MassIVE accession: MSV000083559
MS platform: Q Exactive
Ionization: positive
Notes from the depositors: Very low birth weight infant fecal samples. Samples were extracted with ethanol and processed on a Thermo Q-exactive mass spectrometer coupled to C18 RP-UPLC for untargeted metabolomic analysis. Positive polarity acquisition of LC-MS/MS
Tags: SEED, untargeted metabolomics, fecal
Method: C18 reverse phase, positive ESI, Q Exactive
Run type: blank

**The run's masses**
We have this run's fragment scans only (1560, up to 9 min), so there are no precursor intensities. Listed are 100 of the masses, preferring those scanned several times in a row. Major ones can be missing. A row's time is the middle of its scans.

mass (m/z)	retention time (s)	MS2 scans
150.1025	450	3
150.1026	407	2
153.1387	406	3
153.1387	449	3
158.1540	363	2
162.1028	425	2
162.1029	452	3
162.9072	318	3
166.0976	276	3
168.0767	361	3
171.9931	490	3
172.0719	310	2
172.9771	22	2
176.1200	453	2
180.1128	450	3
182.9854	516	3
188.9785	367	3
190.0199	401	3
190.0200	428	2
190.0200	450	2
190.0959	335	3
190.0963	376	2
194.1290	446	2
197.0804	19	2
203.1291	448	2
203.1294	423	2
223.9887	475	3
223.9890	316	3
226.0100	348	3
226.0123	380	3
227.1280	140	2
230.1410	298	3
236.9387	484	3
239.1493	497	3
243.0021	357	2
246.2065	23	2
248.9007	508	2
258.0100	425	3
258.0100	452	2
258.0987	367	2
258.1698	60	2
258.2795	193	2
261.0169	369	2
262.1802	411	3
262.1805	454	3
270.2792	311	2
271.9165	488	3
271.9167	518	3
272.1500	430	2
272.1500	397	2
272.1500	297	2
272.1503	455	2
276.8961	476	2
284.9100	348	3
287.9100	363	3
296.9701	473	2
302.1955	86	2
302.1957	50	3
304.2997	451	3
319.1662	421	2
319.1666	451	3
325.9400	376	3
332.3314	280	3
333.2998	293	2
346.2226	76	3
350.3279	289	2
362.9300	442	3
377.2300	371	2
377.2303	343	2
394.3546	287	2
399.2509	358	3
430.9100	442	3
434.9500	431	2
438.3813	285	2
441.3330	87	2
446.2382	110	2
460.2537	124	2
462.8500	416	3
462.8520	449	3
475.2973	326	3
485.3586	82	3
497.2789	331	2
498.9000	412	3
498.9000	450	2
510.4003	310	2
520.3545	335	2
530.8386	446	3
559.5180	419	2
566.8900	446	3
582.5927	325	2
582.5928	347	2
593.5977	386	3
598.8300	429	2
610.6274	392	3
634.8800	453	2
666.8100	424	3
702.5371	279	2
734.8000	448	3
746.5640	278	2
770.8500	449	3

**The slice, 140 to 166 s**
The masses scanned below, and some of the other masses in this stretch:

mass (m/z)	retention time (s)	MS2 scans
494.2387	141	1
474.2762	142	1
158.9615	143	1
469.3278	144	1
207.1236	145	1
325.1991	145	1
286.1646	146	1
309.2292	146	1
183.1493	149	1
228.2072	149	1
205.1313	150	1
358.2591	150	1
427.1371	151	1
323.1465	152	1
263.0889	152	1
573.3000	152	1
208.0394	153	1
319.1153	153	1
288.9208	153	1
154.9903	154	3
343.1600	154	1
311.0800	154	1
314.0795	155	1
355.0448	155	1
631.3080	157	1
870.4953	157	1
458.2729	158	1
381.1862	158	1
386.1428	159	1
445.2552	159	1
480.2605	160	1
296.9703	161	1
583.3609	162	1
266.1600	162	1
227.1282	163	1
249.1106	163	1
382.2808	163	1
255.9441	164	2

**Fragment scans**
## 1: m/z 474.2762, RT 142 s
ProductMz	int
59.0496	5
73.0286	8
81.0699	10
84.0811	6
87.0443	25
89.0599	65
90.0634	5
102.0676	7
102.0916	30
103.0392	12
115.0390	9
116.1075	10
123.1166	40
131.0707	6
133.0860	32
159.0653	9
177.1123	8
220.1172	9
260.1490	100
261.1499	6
Ranked ion formulas (unconfirmed): C20H46NO7P2+, score 0.17. Fragments with one fitting formula: 123.1166 C9H15+, 116.1075 C6H14NO+, 115.0390 C5H7O3+, 103.0392 C4H7O3+, 89.0599 C4H9O2+, 87.0443 C4H7O2+, 84.0811 C5H10N+, 81.0699 C6H9+, 73.0286 C3H5O2+.

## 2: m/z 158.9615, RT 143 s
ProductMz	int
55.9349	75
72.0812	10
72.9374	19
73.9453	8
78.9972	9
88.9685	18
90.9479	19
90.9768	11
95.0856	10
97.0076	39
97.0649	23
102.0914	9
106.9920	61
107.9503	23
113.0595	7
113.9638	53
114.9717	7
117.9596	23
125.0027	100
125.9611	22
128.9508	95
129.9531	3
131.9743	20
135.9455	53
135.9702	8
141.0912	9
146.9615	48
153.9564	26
Likely salt cluster ion.

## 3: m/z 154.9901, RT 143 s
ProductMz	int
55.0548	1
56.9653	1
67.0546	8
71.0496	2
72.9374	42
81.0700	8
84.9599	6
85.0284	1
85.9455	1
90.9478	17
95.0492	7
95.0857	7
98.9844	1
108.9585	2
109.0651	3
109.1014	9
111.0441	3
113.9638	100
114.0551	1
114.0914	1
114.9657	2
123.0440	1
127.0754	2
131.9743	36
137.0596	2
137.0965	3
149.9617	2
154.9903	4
Likely inorganic or metal-containing ion.

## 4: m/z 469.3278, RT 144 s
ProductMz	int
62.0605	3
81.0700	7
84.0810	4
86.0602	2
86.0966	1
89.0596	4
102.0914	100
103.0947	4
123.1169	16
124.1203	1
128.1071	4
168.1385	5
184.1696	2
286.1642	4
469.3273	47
Best ion formula, uncertain: C25H45N2O6+.
Annotated peaks: 469.3273 C25H45N2O6+ (precursor); 286.1642 C14H24NO5+; 168.1385 C10H18NO+; 128.1071 C7H14NO+; 123.1169 C9H15+; 102.0914 C5H12NO+; 84.0810 C5H10N+; 81.0700 C6H9+

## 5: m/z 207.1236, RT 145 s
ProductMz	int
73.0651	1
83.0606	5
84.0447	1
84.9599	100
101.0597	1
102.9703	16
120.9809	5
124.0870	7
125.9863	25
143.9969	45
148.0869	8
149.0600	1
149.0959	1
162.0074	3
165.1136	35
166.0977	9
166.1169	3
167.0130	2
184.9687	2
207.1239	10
Best ion formula, uncertain: C10H15N4O+. This spectrum alone may not be enough to confirm it. Much of the strong signal is not assigned to this ion.

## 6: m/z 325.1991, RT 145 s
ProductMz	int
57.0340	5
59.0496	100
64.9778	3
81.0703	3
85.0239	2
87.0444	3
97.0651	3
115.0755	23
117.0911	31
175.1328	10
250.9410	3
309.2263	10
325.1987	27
Ranked ion formulas (unconfirmed): C18H29O5+, score 0.29. Fragments with one fitting formula: 59.0496 C3H7O+.

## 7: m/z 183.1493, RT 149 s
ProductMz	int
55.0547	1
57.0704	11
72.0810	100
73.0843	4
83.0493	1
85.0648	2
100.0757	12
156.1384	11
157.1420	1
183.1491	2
Composition C10H19N2O+; not identified further.
Annotated peaks: 183.1491 C10H19N2O+ (precursor); 156.1384 C9H18NO+ loss of HCN; 100.0757 C5H10NO+ loss of C5H9N; 72.0810 C4H10N+; 57.0704 C4H9+

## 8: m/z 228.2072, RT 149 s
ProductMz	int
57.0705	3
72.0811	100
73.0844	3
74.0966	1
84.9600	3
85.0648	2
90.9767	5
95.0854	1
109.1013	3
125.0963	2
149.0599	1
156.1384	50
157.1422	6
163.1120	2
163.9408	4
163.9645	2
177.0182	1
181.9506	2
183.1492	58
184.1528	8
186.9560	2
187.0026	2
Composition C12H26N3O+; not identified further.
Annotated peaks: 183.1492 C10H19N2O+ loss of C2H7N; 156.1384 C9H18NO+ loss of C3H8N2; 72.0811 C4H10N+

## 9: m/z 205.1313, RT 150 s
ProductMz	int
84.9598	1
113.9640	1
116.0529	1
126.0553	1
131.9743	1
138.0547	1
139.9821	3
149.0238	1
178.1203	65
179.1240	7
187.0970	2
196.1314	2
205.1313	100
Composition C10H18N2NaO+; not identified further. This scan alone may not settle the call.
Annotated peaks: 205.1313 C10H18N2NaO+ (precursor); 178.1203 C9H17NNaO+ loss of HCN

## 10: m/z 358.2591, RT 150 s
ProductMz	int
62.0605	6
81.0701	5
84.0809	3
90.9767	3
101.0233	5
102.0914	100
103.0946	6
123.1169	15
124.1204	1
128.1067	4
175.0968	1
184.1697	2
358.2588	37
Best ion formula, uncertain: C19H36NO5+.
Ranked candidates for C19H35NO5 [M+H]+: CCCCOC(=O)CCC(=O)OC1CC(C)(C)N(CCO)C(C)(C)C1 (in silico) 0.12; not listed 0.88
Annotated peaks: 358.2588 C19H36NO5+ (precursor); 123.1169 C9H15+; 102.0914 C5H12NO+; 101.0233 C4H5O3+; 81.0701 C6H9+; 62.0605 C2H8NO+

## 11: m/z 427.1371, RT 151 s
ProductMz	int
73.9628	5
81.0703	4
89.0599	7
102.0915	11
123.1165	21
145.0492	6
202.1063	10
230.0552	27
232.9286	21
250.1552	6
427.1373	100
Ion C21H24NaO8+, likely [M+Na]+ of C21H24O8; structure open.
Annotated peaks: 427.1373 C21H24NaO8+ (precursor); 250.1552 C15H22O3+•; 230.0552 C11H11NaO4+•; 145.0492 C6H9O4+; 123.1165 C9H15+; 89.0599 C4H9O2+; 81.0703 C6H9+

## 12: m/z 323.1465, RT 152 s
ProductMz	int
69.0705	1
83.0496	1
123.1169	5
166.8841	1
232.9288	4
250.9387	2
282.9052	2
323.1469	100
Best ion formula, uncertain: C15H24NaO6+. This scan alone may not settle the call.

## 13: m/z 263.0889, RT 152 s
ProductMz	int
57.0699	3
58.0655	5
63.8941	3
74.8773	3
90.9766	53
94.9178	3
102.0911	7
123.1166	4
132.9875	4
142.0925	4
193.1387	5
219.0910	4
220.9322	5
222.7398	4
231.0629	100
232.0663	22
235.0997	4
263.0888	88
Ion C12H16NaO5+, likely [M+Na]+ of C12H16O5; structure open.
Annotated peaks: 263.0888 C12H16NaO5+ (precursor); 231.0629 C11H12NaO4+ loss of CH4O; 123.1166 C9H15+

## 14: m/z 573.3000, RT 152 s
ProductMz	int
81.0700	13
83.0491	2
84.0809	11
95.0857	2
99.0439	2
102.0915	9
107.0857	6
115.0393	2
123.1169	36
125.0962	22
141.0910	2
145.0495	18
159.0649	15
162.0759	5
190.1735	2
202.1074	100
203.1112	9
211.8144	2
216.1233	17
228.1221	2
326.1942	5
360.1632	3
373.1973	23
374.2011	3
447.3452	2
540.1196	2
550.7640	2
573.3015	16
Best ion formula, uncertain: C23H41N8O9+. This spectrum alone may not be enough to confirm it.
Annotated peaks: 573.3015 C23H41N8O9+ (precursor); 373.1973 C17H29N2O7+; 202.1074 C9H16NO4+; 162.0759 C6H12NO4+; 159.0649 C7H11O4+; 145.0495 C6H9O4+; 125.0962 C8H13O+; 123.1169 C9H15+; 107.0857 C8H11+; 102.0915 C5H12NO+; 84.0809 C5H10N+; 81.0700 C6H9+

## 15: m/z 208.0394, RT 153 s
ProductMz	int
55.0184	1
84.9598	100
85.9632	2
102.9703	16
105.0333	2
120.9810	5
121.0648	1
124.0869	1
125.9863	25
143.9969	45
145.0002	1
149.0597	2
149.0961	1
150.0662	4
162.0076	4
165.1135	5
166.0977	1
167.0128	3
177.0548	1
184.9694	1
Reads as calcium adduct ion (CaC7H10N3O2+).

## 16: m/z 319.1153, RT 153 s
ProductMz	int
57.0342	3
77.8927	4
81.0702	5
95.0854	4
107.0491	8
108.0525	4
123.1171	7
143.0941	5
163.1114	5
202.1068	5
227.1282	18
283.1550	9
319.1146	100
Best ion formula, uncertain: C15H20NaO6+. This ion alone may not settle the call.
Annotated peaks: 319.1146 C15H20NaO6+ (precursor); 227.1282 C12H19O4+ loss of C3HNaO2; 163.1114 C11H15O+; 123.1171 C9H15+; 107.0491 C7H7O+; 95.0854 C7H11+; 81.0702 C6H9+; 57.0342 C3H5O+

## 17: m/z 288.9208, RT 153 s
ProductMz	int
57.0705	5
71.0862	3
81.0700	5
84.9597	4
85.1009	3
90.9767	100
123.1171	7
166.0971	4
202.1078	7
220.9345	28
Likely inorganic or metal-containing ion.

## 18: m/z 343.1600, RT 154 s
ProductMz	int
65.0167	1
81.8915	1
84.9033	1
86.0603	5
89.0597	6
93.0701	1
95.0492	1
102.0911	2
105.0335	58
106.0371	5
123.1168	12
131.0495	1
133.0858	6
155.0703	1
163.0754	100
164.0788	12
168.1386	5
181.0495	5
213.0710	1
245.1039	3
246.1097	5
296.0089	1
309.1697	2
Fragments with one fitting formula: 123.1168 C9H15+, 89.0597 C4H9O2+, 86.0603 C4H8NO+.

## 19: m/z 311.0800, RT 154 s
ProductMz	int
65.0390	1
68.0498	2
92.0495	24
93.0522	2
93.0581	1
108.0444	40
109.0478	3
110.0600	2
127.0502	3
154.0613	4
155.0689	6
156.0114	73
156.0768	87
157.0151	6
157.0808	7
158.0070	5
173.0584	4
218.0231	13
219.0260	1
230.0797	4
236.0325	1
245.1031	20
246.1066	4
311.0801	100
Putatively Sulfadimethoxine (C12H14N4O4S, [M+H]+): COc1cc(NS(=O)(=O)c2ccc(N)cc2)nc(OC)n1 Could also be Sulfadoxine (COc1ncnc(NS(=O)(=O)c2ccc(N)cc2)c1OC).
Annotated peaks: 311.0801 C12H15N4O4S+ (precursor); 245.1031 C12H13N4O2+ loss of H2O2S; 218.0231 C6H8N3O4S+ loss of C6H7N; 156.0768 C6H10N3O2+; 156.0114 C6H6NO2S+; 154.0613 C6H8N3O2+; 127.0502 C5H7N2O2+; 110.0600 C6H8NO+; 108.0444 C6H6NO+; 92.0495 C6H6N+; 65.0390 C5H5+

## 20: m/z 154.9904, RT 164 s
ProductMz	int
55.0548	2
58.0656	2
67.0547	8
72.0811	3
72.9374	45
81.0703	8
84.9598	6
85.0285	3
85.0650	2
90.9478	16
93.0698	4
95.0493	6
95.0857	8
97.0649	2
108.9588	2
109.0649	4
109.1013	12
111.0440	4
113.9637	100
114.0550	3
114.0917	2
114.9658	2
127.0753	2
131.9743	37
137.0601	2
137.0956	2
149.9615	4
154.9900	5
Reads as iron adduct ion (FeC4H7N2O+).

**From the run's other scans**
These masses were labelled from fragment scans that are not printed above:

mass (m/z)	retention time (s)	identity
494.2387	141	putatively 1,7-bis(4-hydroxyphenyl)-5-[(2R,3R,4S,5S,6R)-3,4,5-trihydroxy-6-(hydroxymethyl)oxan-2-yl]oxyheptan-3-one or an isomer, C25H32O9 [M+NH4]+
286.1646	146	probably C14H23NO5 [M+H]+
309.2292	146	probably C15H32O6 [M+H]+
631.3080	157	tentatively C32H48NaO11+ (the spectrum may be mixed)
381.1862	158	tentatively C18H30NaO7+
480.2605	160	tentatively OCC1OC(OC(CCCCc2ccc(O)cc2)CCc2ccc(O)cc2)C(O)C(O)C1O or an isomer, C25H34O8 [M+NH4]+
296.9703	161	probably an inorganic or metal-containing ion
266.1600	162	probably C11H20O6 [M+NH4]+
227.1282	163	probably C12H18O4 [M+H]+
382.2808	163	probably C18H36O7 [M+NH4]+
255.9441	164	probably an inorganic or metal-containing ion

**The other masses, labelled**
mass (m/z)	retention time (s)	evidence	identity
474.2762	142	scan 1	not assigned
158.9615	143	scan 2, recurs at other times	probably a salt cluster ion (perhaps background, or a peak's tail)
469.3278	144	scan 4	tentatively C25H45N2O6+
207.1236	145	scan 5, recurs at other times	tentatively C10H15N4O+ (the spectrum may be mixed) (perhaps background, or a peak's tail)
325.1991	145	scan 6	not assigned
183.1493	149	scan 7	C10H19N2O+
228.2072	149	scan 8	C12H26N3O+
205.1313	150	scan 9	probably C10H18N2NaO+
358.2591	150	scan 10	tentatively C19H36NO5+
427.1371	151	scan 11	probably C21H24O8 [M+Na]+
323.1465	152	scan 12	tentatively C15H24NaO6+
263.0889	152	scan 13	probably C12H16O5 [M+Na]+
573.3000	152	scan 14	tentatively C23H41N8O9+
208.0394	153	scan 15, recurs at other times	probably a calcium adduct ion (perhaps background, or a peak's tail)
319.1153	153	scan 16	tentatively C15H20NaO6+
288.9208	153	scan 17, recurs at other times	probably an inorganic or metal-containing ion (perhaps background, or a peak's tail)
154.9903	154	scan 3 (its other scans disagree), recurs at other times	probably an inorganic or metal-containing ion (perhaps background, or a peak's tail)
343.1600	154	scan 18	not assigned
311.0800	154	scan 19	putatively Sulfadimethoxine or an isomer, C12H14N4O4S [M+H]+, often an added standard
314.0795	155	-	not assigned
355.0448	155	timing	probably [M+2Na-H]+ of the molecule that gives 311.0800 (putatively Sulfadimethoxine or an isomer), often an added standard
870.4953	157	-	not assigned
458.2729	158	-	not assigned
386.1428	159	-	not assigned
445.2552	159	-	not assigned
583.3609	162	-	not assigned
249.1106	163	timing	probably [M+Na]+ of the molecule that gives 227.1282 (C12H18O4)

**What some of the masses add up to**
- At 154 s, 2 masses probably come from one molecule, putatively Sulfadimethoxine or an isomer (C12H14N4O4S), often an added standard: 311.0800 [M+H]+ and 355.0448 [M+2Na-H]+.
- At 163 s, 2 masses probably come from one molecule, C12H18O4: 227.1282 [M+H]+ and 249.1106 [M+Na]+.